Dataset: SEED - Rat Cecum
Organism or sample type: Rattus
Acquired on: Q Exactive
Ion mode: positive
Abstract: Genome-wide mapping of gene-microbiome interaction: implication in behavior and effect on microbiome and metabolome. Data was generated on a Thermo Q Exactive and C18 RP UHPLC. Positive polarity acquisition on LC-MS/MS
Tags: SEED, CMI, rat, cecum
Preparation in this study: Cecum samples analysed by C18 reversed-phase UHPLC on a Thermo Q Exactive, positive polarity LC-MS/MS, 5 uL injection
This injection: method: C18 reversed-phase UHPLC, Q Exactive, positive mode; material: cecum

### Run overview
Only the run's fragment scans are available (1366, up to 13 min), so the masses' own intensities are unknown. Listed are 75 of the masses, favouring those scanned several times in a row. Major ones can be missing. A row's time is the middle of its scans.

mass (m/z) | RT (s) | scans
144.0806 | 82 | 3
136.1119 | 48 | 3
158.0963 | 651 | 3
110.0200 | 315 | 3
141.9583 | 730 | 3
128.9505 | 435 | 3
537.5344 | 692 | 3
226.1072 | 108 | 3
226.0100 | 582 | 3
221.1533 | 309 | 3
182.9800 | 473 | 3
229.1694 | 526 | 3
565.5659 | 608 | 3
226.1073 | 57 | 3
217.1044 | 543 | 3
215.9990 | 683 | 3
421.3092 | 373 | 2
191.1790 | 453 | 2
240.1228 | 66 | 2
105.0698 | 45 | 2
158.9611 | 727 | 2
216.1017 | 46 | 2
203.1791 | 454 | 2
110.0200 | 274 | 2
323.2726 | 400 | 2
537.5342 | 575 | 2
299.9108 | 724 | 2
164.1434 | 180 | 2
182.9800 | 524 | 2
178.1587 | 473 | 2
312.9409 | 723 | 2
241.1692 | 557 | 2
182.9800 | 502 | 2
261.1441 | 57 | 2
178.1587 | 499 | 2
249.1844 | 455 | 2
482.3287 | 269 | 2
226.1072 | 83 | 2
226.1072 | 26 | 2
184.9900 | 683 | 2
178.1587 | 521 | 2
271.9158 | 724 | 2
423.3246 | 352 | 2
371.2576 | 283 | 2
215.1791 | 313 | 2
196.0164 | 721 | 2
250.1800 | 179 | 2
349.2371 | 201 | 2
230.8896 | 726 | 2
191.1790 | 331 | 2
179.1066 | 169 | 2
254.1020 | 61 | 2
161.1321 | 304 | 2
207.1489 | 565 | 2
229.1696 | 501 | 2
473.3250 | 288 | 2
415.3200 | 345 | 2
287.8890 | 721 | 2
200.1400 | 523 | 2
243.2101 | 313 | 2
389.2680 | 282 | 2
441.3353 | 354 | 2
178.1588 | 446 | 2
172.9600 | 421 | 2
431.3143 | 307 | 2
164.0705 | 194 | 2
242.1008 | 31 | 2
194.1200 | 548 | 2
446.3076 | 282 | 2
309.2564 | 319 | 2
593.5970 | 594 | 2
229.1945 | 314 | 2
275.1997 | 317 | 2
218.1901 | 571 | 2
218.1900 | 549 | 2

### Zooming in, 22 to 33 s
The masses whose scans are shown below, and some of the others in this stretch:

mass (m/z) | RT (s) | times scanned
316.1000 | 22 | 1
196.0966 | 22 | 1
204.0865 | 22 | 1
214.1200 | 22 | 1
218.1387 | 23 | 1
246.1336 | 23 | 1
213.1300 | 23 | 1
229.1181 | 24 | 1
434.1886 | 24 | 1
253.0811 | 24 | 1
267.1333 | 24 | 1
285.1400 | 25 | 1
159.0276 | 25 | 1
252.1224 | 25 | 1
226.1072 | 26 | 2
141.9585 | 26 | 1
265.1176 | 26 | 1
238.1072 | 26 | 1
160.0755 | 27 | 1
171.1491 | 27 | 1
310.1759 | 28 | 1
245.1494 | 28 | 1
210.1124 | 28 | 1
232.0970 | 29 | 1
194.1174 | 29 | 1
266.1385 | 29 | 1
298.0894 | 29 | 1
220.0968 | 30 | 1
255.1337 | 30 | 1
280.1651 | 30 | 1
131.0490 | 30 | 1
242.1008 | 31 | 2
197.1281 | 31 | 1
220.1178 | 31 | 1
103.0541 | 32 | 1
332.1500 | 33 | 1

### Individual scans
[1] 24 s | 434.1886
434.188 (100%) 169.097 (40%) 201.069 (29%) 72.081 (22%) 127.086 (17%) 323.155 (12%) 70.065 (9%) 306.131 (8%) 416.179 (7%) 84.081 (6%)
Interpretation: Likely formula C17H31N5O4S2 ([M+H]+, ion C17H32N5O4S2+). Class: Carboxylic acids and derivatives.
Fragment ions:
434.188 C17H32N5O4S2+ (precursor)
416.179 C17H30N5O3S2+
323.155 C12H27N4O2S2+
169.097 C8H13N2O2+
127.086 C6H11N2O+
84.081 C5H10N+
72.081 C4H10N+
70.065 C4H8N+

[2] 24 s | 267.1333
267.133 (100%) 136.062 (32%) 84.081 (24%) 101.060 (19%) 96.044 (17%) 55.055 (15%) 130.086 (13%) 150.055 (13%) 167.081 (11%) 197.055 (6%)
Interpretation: The ion is C13H19N2O4+. Another ion of the same compound would help confirm this.
Fragment ions:
267.133 C13H19N2O4+ (precursor)
197.055 C8H9N2O4+
167.081 C8H11N2O2+
150.055 C8H8NO2+
130.086 C6H12NO2+
101.060 C5H9O2+
96.044 C5H6NO+
84.081 C5H10N+
55.055 C4H7+

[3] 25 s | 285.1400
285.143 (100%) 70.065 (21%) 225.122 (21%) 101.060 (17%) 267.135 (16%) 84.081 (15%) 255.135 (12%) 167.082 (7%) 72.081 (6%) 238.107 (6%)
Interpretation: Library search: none. No formula scored well. Low-mass fragments fit 167.082 C8H11N2O2+, 84.081 C5H10N+, 72.081 C4H10N+, 70.065 C4H8N+. Often a marker: 84.081 (lysine or pipecolate immonium), 70.065 (proline immonium); isomers are possible.

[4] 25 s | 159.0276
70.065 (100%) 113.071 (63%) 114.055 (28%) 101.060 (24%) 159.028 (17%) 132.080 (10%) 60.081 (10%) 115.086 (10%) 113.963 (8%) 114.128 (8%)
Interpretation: The ion is C5H4N4NaO+. Possibly formed in the source. Much of the strong signal is not assigned to this ion.

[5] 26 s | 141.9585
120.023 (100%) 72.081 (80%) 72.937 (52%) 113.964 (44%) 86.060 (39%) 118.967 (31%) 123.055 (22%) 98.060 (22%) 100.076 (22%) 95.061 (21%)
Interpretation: Likely iron adduct ion: FeC3H4NO2+. This scan alone may not settle the call.

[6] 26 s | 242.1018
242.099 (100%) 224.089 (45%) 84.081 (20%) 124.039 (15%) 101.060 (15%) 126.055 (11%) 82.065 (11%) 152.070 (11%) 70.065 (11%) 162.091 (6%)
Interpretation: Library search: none. No formula scored well. Low-mass fragments fit 152.070 C8H10NO2+, 126.055 C6H8NO2+, 124.039 C6H6NO2+, 101.060 C5H9O2+, 84.081 C5H10N+, 82.065 C5H8N+, 70.065 C4H8N+. Often a marker: 84.081 (lysine or pipecolate immonium), 70.065 (proline immonium); isomers are possible.

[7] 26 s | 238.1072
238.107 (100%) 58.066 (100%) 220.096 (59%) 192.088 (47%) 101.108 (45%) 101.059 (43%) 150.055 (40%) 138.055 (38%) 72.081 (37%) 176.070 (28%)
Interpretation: Likely formula C12H15NO4 ([M+H]+, ion C12H16NO4+).
Fragment ions:
238.107 C12H16NO4+ (precursor)
220.096 C12H14NO3+
176.070 C10H10NO2+
150.055 C8H8NO2+
138.055 C7H8NO2+
101.059 C5H9O2+
72.081 C4H10N+
58.066 C3H8N+
Structure candidates for C12H15NO4 [M+H]+, most likely first:
4-(4-carboxybutylamino)benzoic acid, O=C(O)CCCCNc1ccc(C(=O)O)cc1 (0.15)
other (0.85)

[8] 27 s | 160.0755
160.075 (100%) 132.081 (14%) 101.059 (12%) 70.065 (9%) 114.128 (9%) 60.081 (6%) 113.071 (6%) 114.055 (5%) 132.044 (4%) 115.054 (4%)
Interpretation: Likely formula C10H9NO ([M+H]+, ion C10H10NO+).

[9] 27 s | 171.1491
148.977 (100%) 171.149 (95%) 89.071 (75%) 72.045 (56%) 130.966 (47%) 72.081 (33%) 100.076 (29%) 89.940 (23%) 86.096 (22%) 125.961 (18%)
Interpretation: Tentative composition C9H19N2O+.
Fragment ions:
171.149 C9H19N2O+ (precursor)
100.076 C5H10NO+
89.071 C3H9N2O+
86.096 C5H12N+
72.081 C4H10N+
72.045 C3H6NO+

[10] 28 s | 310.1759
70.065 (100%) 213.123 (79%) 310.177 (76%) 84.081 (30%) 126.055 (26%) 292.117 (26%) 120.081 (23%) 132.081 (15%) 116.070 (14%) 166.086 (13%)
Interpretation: Likely Pro-Pro-Pro, O=C(O)C1CCCN1C(=O)C1CCCN1C(=O)C1CCCN1 or a close isomer (C15H23N3O4, [M+H]+). Class: Polypeptides.
Fragment ions:
310.177 C15H24N3O4+ (precursor)
213.123 C10H17N2O3+
166.086 C9H12NO2+
132.081 C9H10N+
126.055 C6H8NO2+
120.081 C8H10N+
116.070 C5H10NO2+
84.081 C5H10N+
70.065 C4H8N+

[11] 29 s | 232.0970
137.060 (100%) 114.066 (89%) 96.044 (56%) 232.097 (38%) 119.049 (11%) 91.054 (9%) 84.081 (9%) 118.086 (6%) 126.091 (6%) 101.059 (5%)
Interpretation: Tentative composition C13H14NO3+.
Fragment ions:
232.097 C13H14NO3+ (precursor)
137.060 C8H9O2+
119.049 C8H7O+
101.059 C5H9O2+
96.044 C5H6NO+
91.054 C7H7+
84.081 C5H10N+
Structure candidates for C13H14NO3 [M]+, most likely first:
Oc1ccc[n+](CCc2ccc(O)c(O)c2)c1 (in silico) (0.18)
other (0.82)

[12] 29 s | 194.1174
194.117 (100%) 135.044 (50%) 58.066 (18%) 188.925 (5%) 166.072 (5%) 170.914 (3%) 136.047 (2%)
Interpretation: [M]+ of C11H16NO2; best candidate, uncertain: (4-carboxyphenyl)methyl-trimethylazanium, C[N+](C)(C)Cc1ccc(C(=O)O)cc1.
Fragment ions:
194.117 C11H16NO2+ (precursor)
135.044 C8H7O2+
58.066 C3H8N+
Structure candidates for C11H16NO2 [M]+, most likely first:
(4-carboxyphenyl)methyl-trimethylazanium, C[N+](C)(C)Cc1ccc(C(=O)O)cc1 (0.55)
(3-carboxyphenyl)methyl-trimethylazanium, C[N+](C)(C)Cc1cccc(C(=O)O)c1 (0.06)
other (0.39)

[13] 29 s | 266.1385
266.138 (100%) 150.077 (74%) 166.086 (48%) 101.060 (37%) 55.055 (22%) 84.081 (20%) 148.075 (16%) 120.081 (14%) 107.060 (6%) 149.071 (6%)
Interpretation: The ion is C14H20NO4+.
Fragment ions:
266.138 C14H20NO4+ (precursor)
166.086 C9H12NO2+
148.075 C9H10NO+
120.081 C8H10N+
101.060 C5H9O2+
84.081 C5H10N+
55.055 C4H7+

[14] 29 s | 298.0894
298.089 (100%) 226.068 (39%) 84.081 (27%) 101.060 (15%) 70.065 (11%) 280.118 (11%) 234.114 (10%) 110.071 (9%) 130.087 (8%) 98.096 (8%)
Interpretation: Likely formula C11H17NO7 ([M+Na]+, ion C11H17NNaO7+). This scan alone may not settle the call.
Fragment ions:
298.089 C11H17NNaO7+ (precursor)
226.068 C8H13NNaO5+
130.087 C6H12NO2+
101.060 C5H9O2+
98.096 C6H12N+
84.081 C5H10N+
70.065 C4H8N+
Structure candidates for C11H17NO7 [M+Na]+, most likely first:
CC(O)=NC1C2OCC(O2)C(O)C1OC(C)C(=O)O (0.43)
CC(=O)NC1C2COC(O2)C(O)C1OC(C)C(=O)O (0.04)
other (0.53)

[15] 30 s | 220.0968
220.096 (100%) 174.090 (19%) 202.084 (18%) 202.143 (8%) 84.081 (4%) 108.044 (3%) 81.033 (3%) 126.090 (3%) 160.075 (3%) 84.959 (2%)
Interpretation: The ion is C12H14NO3+. This scan alone may not settle the call.

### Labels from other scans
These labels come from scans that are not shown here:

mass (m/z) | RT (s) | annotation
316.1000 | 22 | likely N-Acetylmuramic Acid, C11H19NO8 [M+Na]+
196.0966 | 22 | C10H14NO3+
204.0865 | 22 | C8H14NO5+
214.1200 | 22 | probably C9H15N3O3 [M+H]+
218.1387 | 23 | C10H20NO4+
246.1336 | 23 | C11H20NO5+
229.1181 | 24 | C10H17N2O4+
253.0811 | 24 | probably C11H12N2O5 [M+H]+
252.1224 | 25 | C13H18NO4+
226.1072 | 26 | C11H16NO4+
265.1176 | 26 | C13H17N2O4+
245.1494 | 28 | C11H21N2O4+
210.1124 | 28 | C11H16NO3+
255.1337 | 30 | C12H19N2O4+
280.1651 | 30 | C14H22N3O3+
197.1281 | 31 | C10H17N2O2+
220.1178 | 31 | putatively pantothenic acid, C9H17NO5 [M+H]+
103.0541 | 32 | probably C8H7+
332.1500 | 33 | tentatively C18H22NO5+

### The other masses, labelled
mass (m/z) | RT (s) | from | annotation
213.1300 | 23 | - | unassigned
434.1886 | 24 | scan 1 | probably C17H31N5O4S2 [M+H]+
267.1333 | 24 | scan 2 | probably C13H19N2O4+
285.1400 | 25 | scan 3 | unassigned
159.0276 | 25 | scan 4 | probably C5H4N4NaO+ (the spectrum may be mixed)
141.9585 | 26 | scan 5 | probably an iron adduct ion
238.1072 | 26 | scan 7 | probably C12H15NO4 [M+H]+
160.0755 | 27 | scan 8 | probably C10H9NO [M+H]+
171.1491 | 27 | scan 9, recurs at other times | tentatively C9H19N2O+ (perhaps background, or a peak's tail)
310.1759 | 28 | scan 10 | likely Pro-Pro-Pro or an isomer, C15H23N3O4 [M+H]+
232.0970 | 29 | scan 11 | tentatively C13H14NO3+
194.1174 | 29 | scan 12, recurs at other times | tentatively (4-carboxyphenyl)methyl-trimethylazanium, C11H16NO2 [M]+, usually a lab contaminant (perhaps background, or a peak's tail)
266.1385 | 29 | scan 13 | C14H20NO4+
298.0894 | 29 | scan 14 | probably C11H17NO7 [M+Na]+
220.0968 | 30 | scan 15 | probably C12H14NO3+
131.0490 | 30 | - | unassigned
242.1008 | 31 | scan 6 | unassigned